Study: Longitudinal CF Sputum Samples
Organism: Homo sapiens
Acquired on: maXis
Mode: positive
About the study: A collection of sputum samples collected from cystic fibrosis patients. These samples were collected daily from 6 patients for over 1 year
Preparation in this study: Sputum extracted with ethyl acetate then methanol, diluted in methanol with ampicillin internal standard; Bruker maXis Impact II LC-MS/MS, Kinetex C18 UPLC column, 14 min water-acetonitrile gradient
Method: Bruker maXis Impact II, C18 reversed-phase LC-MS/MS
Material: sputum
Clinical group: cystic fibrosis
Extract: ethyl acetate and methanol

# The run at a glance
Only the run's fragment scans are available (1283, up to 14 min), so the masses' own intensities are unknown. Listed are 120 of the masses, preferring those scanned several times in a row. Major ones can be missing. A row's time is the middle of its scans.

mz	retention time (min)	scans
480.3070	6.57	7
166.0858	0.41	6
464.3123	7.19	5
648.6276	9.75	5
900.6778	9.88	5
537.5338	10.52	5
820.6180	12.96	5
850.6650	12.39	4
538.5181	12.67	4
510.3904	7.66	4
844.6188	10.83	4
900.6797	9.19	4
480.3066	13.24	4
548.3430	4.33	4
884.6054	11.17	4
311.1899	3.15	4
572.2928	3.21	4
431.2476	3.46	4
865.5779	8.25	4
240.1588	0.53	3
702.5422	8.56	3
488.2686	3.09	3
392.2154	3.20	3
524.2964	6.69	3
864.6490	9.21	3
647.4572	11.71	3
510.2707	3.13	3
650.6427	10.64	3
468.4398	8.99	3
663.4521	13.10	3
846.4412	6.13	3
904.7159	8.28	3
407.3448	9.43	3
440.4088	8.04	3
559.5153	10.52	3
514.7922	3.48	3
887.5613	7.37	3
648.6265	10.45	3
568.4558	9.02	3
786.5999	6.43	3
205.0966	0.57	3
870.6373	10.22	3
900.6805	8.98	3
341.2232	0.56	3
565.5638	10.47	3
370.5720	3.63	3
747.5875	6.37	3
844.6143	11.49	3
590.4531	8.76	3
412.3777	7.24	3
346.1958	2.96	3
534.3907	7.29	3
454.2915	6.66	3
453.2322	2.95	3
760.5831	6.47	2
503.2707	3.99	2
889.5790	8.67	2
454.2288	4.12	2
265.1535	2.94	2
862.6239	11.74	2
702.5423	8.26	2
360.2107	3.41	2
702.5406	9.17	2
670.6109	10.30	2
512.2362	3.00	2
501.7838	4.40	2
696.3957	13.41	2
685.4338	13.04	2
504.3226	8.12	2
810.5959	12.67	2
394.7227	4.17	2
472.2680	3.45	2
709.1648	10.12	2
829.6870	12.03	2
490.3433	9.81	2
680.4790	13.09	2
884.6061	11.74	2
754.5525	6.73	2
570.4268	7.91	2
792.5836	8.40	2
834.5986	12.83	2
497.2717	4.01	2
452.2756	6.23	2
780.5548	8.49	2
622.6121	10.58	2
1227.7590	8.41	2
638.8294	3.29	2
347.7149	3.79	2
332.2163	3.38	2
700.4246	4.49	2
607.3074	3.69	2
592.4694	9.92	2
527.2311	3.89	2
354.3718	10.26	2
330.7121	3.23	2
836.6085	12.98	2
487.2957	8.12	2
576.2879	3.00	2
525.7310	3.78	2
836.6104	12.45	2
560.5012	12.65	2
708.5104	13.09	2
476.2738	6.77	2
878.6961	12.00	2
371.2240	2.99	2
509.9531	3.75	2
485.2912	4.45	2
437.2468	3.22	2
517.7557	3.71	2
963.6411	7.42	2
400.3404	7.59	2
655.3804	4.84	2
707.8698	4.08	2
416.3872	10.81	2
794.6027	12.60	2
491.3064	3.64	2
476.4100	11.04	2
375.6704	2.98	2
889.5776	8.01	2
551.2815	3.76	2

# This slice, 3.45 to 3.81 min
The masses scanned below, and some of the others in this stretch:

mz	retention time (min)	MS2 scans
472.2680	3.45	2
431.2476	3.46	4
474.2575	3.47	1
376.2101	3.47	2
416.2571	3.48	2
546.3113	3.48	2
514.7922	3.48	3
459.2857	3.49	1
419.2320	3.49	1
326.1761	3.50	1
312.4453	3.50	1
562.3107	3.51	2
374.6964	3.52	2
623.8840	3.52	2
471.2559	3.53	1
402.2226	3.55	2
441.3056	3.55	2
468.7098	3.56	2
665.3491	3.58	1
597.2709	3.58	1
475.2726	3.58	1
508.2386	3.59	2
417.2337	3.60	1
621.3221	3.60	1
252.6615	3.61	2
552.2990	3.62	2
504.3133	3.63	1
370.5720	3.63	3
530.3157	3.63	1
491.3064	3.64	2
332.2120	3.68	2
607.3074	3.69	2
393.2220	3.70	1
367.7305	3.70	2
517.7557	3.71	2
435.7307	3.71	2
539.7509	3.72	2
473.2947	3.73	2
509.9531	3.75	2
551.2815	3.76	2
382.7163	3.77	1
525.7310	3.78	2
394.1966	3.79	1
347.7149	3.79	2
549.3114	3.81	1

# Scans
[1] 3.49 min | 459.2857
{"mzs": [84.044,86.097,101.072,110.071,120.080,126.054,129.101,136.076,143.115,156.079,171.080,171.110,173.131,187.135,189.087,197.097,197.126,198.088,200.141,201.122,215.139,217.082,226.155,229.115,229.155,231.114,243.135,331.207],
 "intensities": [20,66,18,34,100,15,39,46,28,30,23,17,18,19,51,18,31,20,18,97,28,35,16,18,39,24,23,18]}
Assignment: Fragments with one fitting formula: 136.076 C8H10NO+, 126.054 C6H8NO2+, 110.071 C5H8N3+, 86.097 C5H12N+, 84.044 C4H6NO+. Possible markers: 136.076 (tyrosine immonium), 110.071 (histidine immonium), 86.097 (leucine or isoleucine immonium). No confident formula. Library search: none.

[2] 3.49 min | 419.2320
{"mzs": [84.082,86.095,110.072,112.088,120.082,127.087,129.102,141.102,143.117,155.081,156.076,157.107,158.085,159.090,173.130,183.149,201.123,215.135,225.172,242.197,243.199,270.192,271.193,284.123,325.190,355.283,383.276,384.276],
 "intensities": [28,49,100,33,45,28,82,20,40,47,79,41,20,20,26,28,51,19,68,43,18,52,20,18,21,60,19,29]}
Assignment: Fragments with one fitting formula: 155.081 C7H11N2O2+, 141.102 C7H13N2O+, 129.102 C6H13N2O+, 127.087 C6H11N2O+. No confident formula. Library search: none.

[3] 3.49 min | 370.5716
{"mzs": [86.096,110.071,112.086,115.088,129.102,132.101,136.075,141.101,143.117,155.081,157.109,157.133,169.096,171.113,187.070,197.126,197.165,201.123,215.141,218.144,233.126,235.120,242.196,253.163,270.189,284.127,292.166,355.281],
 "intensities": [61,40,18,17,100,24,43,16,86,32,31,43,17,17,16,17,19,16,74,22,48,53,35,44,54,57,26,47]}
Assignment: Fragments with one fitting formula: 155.081 C7H11N2O2+, 136.075 C8H10NO+, 132.101 C6H14NO2+, 129.102 C6H13N2O+, 112.086 C5H10N3+, 110.071 C5H8N3+, 86.096 C5H12N+. Possible markers: 136.075 (tyrosine immonium), 110.071 (histidine immonium), 86.096 (leucine or isoleucine immonium). No confident formula. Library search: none.

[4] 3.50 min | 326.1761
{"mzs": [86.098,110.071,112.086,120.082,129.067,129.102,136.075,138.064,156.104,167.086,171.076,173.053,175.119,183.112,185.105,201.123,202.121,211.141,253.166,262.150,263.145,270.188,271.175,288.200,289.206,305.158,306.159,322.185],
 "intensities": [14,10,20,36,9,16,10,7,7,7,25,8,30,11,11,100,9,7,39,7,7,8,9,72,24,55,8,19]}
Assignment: Fragments with one fitting formula: 167.086 C13H11+, 129.102 C6H13N2O+, 110.071 C5H8N3+. No confident formula. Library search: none.

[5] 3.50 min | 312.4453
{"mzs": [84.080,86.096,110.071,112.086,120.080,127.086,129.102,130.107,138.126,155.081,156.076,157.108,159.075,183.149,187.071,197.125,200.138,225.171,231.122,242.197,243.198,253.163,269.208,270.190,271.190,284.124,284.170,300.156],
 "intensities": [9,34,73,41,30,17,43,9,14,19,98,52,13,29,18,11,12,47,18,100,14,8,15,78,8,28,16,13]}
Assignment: Fragments with one fitting formula: 112.086 C5H10N3+, 110.071 C5H8N3+, 86.096 C5H12N+. Possible markers: 110.071 (histidine immonium), 86.096 (leucine or isoleucine immonium). No confident formula. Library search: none.

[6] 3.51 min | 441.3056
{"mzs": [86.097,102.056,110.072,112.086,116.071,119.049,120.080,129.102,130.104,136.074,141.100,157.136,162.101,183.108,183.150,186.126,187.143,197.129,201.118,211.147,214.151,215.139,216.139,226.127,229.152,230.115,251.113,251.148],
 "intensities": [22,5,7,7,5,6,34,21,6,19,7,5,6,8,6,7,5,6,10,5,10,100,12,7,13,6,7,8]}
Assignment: Tentative composition C22H41N4O5+. This scan alone may not settle the call.
Annotated peaks:
- m/z 215.139 C10H19N2O3+
- m/z 211.147 C16H19+
- m/z 197.129 C10H17N2O2+
- m/z 187.143 C9H19N2O2+
- m/z 183.108 C4H15N4O4+
- m/z 129.102 C6H13N2O+
- m/z 120.080 C8H10N+
- m/z 119.049 C8H7O+
- m/z 116.071 C5H10NO2+
- m/z 110.072 C5H8N3+

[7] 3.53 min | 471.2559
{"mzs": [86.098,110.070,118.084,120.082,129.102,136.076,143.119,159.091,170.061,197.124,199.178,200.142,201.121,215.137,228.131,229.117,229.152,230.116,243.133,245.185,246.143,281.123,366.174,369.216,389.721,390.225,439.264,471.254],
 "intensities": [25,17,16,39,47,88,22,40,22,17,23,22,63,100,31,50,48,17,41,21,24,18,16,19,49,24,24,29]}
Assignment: Tentative composition C20H35N6O7+. The call may need more than this one scan.
Annotated peaks:
- m/z 471.254 C20H35N6O7+ precursor
- m/z 245.185 C12H25N2O3+
- m/z 243.133 C11H19N2O4+
- m/z 230.116 C14H16NO2+
- m/z 229.117 C10H17N2O4+
- m/z 200.142 C14H18N+
- m/z 197.124 C5H17N4O4+
- m/z 159.091 C10H11N2+
- m/z 136.076 C8H10NO+
- m/z 129.102 C6H13N2O+
- m/z 110.070 C5H8N3+
Chance of each structure for C20H34N6O7 [M+H]+:
- CC(C)CC(NC(=O)C(CCC(N)=O)NC(=O)C1CCCN1C(=O)C(N)CC(N)=O)C(=O)O (in silico): 0.06
- CCC(C)C(NC(=O)C(CCC(N)=O)NC(=O)C1CCCN1C(=O)C(N)CC(N)=O)C(=O)O (in silico): 0.04
- none of these: 0.90

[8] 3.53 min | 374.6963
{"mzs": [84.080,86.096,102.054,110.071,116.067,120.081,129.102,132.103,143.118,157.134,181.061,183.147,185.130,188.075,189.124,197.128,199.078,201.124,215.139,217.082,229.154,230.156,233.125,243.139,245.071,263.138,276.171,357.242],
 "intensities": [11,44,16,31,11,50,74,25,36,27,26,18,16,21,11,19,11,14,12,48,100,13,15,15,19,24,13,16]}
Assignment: Fragments with one fitting formula: 143.118 C7H15N2O+, 129.102 C6H13N2O+, 110.071 C5H8N3+, 102.054 C4H8NO2+, 86.096 C5H12N+. Possible markers: 110.071 (histidine immonium), 86.096 (leucine or isoleucine immonium). No confident formula. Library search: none.

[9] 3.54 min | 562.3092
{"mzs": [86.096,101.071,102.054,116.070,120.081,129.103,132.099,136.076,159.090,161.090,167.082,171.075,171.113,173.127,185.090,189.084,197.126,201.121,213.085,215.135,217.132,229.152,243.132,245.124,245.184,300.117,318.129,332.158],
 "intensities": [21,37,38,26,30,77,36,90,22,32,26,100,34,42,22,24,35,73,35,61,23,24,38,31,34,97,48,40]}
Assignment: Tentative composition C24H44N5O10+.
Annotated peaks:
- m/z 332.158 C14H24N2O7+•
- m/z 318.129 C12H20N3O7+
- m/z 245.124 C9H17N4O4+
- m/z 243.132 C9H17N5O3+•
- m/z 217.132 C13H17N2O+
- m/z 185.090 C6H11N5O2+•
- m/z 173.127 C8H17N2O2+
- m/z 171.113 C8H15N2O2+
- m/z 171.075 C7H11N2O3+
- m/z 129.103 C6H13N2O+
- m/z 120.081 C8H10N+
- m/z 116.070 C5H10NO2+
- m/z 102.054 C4H8NO2+
- m/z 101.071 C4H9N2O+
- m/z 86.096 C5H12N+

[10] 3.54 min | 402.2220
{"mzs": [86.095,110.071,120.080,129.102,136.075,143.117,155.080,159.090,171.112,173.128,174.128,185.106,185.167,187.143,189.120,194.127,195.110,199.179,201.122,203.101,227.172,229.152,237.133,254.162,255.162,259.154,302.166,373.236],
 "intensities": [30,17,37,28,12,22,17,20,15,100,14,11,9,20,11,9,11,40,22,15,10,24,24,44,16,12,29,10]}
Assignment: Tentative composition C18H32N3O7+. This scan alone may not settle the call.
Annotated peaks:
- m/z 259.154 C13H23O5+
- m/z 254.162 C13H22N2O3+•
- m/z 237.133 C10H21O6+
- m/z 203.101 C8H15N2O4+
- m/z 201.122 C9H17N2O3+
- m/z 194.127 C10H16N3O+
- m/z 187.143 C9H19N2O2+
- m/z 174.128 C12H16N+
- m/z 173.128 C8H17N2O2+
- m/z 171.112 C8H15N2O2+
- m/z 143.117 C7H15N2O+
- m/z 136.075 C8H10NO+
- m/z 129.102 C6H13N2O+
- m/z 120.080 C8H10N+
- m/z 110.071 C5H8N3+
- m/z 86.095 C5H12N+

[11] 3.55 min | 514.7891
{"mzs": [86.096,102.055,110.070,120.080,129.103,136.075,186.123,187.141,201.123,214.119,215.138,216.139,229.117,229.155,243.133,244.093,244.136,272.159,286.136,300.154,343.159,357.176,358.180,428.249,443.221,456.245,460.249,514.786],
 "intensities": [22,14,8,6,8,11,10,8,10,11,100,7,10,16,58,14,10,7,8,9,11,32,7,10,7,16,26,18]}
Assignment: Fragments with one fitting formula: 136.075 C8H10NO+, 120.080 C8H10N+, 102.055 C4H8NO2+, 86.096 C5H12N+. Possible markers: 86.096 (leucine or isoleucine immonium). No confident formula. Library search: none.

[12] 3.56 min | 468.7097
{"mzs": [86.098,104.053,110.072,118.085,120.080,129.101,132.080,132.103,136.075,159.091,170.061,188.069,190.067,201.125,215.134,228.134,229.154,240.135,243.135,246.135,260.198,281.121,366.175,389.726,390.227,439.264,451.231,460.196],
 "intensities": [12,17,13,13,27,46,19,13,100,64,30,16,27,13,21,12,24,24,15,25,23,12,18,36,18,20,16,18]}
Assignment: Fragments with one fitting formula: 159.091 C10H11N2+, 136.075 C8H10NO+, 120.080 C8H10N+. Possible markers: 159.091 (tryptophan immonium), 136.075 (tyrosine immonium), 120.080 (phenylalanine immonium). No confident formula. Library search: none.

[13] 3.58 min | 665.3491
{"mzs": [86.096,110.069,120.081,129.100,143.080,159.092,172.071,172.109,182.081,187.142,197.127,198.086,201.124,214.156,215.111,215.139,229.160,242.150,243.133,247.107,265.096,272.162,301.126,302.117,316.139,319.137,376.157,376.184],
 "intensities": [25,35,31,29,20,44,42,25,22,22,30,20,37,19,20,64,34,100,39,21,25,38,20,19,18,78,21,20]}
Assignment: Fragments with one fitting formula: 172.071 C6H10N3O3+, 120.081 C8H10N+, 86.096 C5H12N+. Possible markers: 120.081 (phenylalanine immonium), 86.096 (leucine or isoleucine immonium). No confident formula. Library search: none.

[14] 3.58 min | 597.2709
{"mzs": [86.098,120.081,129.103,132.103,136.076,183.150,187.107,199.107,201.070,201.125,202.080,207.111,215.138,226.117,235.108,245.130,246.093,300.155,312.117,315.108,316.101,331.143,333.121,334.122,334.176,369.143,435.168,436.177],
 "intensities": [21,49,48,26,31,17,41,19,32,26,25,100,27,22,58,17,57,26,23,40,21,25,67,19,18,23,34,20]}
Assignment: Fragments with one fitting formula: 136.076 C8H10NO+, 120.081 C8H10N+. Possible markers: 136.076 (tyrosine immonium), 120.081 (phenylalanine immonium). No confident formula. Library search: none.

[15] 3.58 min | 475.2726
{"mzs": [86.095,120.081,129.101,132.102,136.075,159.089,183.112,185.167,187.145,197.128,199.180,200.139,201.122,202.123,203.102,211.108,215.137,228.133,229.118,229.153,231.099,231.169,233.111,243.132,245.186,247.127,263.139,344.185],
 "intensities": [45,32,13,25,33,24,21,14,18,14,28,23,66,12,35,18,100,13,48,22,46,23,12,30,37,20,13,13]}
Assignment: Tentative composition C21H39N4O8+.
Annotated peaks:
- m/z 344.185 C20H26NO4+
- m/z 245.186 C12H25N2O3+
- m/z 231.169 C11H23N2O3+
- m/z 229.118 C10H17N2O4+
- m/z 228.133 C10H18N3O3+
- m/z 211.108 C10H15N2O3+
- m/z 203.102 C8H15N2O4+
- m/z 200.139 C9H18N3O2+
- m/z 199.180 C11H23N2O+
- m/z 197.128 C10H17N2O2+
- m/z 187.145 C9H19N2O2+
- m/z 183.112 C9H15N2O2+
- m/z 136.075 C8H10NO+
- m/z 132.102 C6H14NO2+
- m/z 129.101 C6H13N2O+
- m/z 120.081 C8H10N+
- m/z 86.095 C5H12N+

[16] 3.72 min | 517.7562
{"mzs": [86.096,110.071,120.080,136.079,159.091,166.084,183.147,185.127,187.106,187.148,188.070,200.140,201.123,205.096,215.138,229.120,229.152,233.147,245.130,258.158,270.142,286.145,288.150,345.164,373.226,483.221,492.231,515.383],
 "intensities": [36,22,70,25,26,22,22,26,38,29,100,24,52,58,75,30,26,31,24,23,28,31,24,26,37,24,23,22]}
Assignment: Fragments with one fitting formula: 120.080 C8H10N+, 110.071 C5H8N3+, 86.096 C5H12N+. Possible markers: 120.080 (phenylalanine immonium), 110.071 (histidine immonium), 86.096 (leucine or isoleucine immonium). No confident formula. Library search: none.

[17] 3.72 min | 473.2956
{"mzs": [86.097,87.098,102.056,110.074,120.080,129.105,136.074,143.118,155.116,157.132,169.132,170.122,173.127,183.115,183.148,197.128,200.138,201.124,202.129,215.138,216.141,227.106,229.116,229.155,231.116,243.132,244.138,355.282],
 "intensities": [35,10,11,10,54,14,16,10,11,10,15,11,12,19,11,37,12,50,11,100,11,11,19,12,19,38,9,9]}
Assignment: C22H41N4O7+; most likely C22H40N4O7 as [M+H]+. No structure assigned. This scan alone may not settle the call.
Annotated peaks:
- m/z 231.116 C18H15+
- m/z 227.106 C15H15O2+
- m/z 215.138 C10H19N2O3+
- m/z 197.128 C10H17N2O2+
- m/z 183.148 C10H19N2O+
- m/z 143.118 C7H15N2O+
- m/z 136.074 C6H8N4+•
- m/z 120.080 C8H10N+
- m/z 86.097 C5H12N+

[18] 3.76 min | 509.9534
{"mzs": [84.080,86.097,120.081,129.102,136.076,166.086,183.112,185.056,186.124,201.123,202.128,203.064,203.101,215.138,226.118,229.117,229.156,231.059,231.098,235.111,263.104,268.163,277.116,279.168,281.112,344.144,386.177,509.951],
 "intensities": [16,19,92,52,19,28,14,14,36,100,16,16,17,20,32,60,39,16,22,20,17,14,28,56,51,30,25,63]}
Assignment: Fragments with one fitting formula: 136.076 C8H10NO+, 129.102 C6H13N2O+, 120.081 C8H10N+, 86.097 C5H12N+. Possible markers: 136.076 (tyrosine immonium), 120.081 (phenylalanine immonium), 86.097 (leucine or isoleucine immonium). No confident formula. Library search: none.

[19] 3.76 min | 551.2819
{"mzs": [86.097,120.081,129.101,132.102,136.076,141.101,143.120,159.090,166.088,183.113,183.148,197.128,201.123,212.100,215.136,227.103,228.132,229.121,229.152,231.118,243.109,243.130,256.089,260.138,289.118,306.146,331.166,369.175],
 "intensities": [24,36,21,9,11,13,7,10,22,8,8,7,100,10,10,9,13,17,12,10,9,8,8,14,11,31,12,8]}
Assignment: C25H39N6O8+; most likely C25H38N6O8 as [M+H]+. No structure assigned.
Annotated peaks:
- m/z 369.175 C16H25N4O6+
- m/z 306.146 C17H22O5+•
- m/z 289.118 C15H17N2O4+
- m/z 260.138 C14H18N3O2+
- m/z 243.130 C6H19N4O6+
- m/z 229.121 C15H17O2+
- m/z 228.132 C8H16N6O2+•
- m/z 201.123 C9H17N2O3+
- m/z 197.128 C10H17N2O2+
- m/z 183.148 C10H19N2O+
- m/z 183.113 C9H15N2O2+
- m/z 136.076 C8H10NO+
- m/z 132.102 C6H14NO2+
- m/z 120.081 C8H10N+
- m/z 86.097 C5H12N+

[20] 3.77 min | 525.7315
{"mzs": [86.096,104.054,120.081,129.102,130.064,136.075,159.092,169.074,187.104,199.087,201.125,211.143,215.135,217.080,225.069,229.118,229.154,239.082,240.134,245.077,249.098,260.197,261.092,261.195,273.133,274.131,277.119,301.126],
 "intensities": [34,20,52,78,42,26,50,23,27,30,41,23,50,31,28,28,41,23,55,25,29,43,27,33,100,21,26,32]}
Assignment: Fragments with one fitting formula: 159.092 C10H11N2+, 129.102 C6H13N2O+, 120.081 C8H10N+, 86.096 C5H12N+. Possible markers: 159.092 (tryptophan immonium), 120.081 (phenylalanine immonium), 86.096 (leucine or isoleucine immonium). No confident formula. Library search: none.

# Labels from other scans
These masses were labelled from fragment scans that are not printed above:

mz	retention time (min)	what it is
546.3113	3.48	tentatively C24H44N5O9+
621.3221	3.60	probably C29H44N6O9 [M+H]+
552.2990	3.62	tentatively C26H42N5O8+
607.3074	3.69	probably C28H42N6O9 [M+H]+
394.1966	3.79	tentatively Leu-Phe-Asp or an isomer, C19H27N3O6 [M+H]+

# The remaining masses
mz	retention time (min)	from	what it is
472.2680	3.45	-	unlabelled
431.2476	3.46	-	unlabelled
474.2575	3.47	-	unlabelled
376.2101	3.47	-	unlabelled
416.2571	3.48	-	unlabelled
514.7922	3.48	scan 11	unlabelled
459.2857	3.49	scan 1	unlabelled
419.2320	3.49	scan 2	unlabelled
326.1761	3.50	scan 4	unlabelled
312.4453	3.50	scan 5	unlabelled
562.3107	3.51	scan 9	tentatively C24H44N5O10+
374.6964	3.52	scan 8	unlabelled
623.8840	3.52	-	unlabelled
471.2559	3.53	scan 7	tentatively C20H35N6O7+
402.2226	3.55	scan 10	tentatively C18H32N3O7+
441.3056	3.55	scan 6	tentatively C22H41N4O5+
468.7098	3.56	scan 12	unlabelled
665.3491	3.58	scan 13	unlabelled
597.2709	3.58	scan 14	unlabelled
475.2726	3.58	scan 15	tentatively C21H39N4O8+
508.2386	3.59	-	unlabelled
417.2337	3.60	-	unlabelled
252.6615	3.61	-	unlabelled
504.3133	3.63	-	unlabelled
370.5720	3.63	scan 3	unlabelled
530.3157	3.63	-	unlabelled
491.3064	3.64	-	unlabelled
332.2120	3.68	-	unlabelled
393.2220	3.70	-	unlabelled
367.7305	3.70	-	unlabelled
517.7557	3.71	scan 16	unlabelled
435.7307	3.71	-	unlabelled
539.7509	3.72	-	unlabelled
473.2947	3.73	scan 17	probably C22H40N4O7 [M+H]+
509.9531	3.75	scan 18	unlabelled
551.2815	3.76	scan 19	probably C25H38N6O8 [M+H]+
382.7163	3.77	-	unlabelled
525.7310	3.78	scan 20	unlabelled
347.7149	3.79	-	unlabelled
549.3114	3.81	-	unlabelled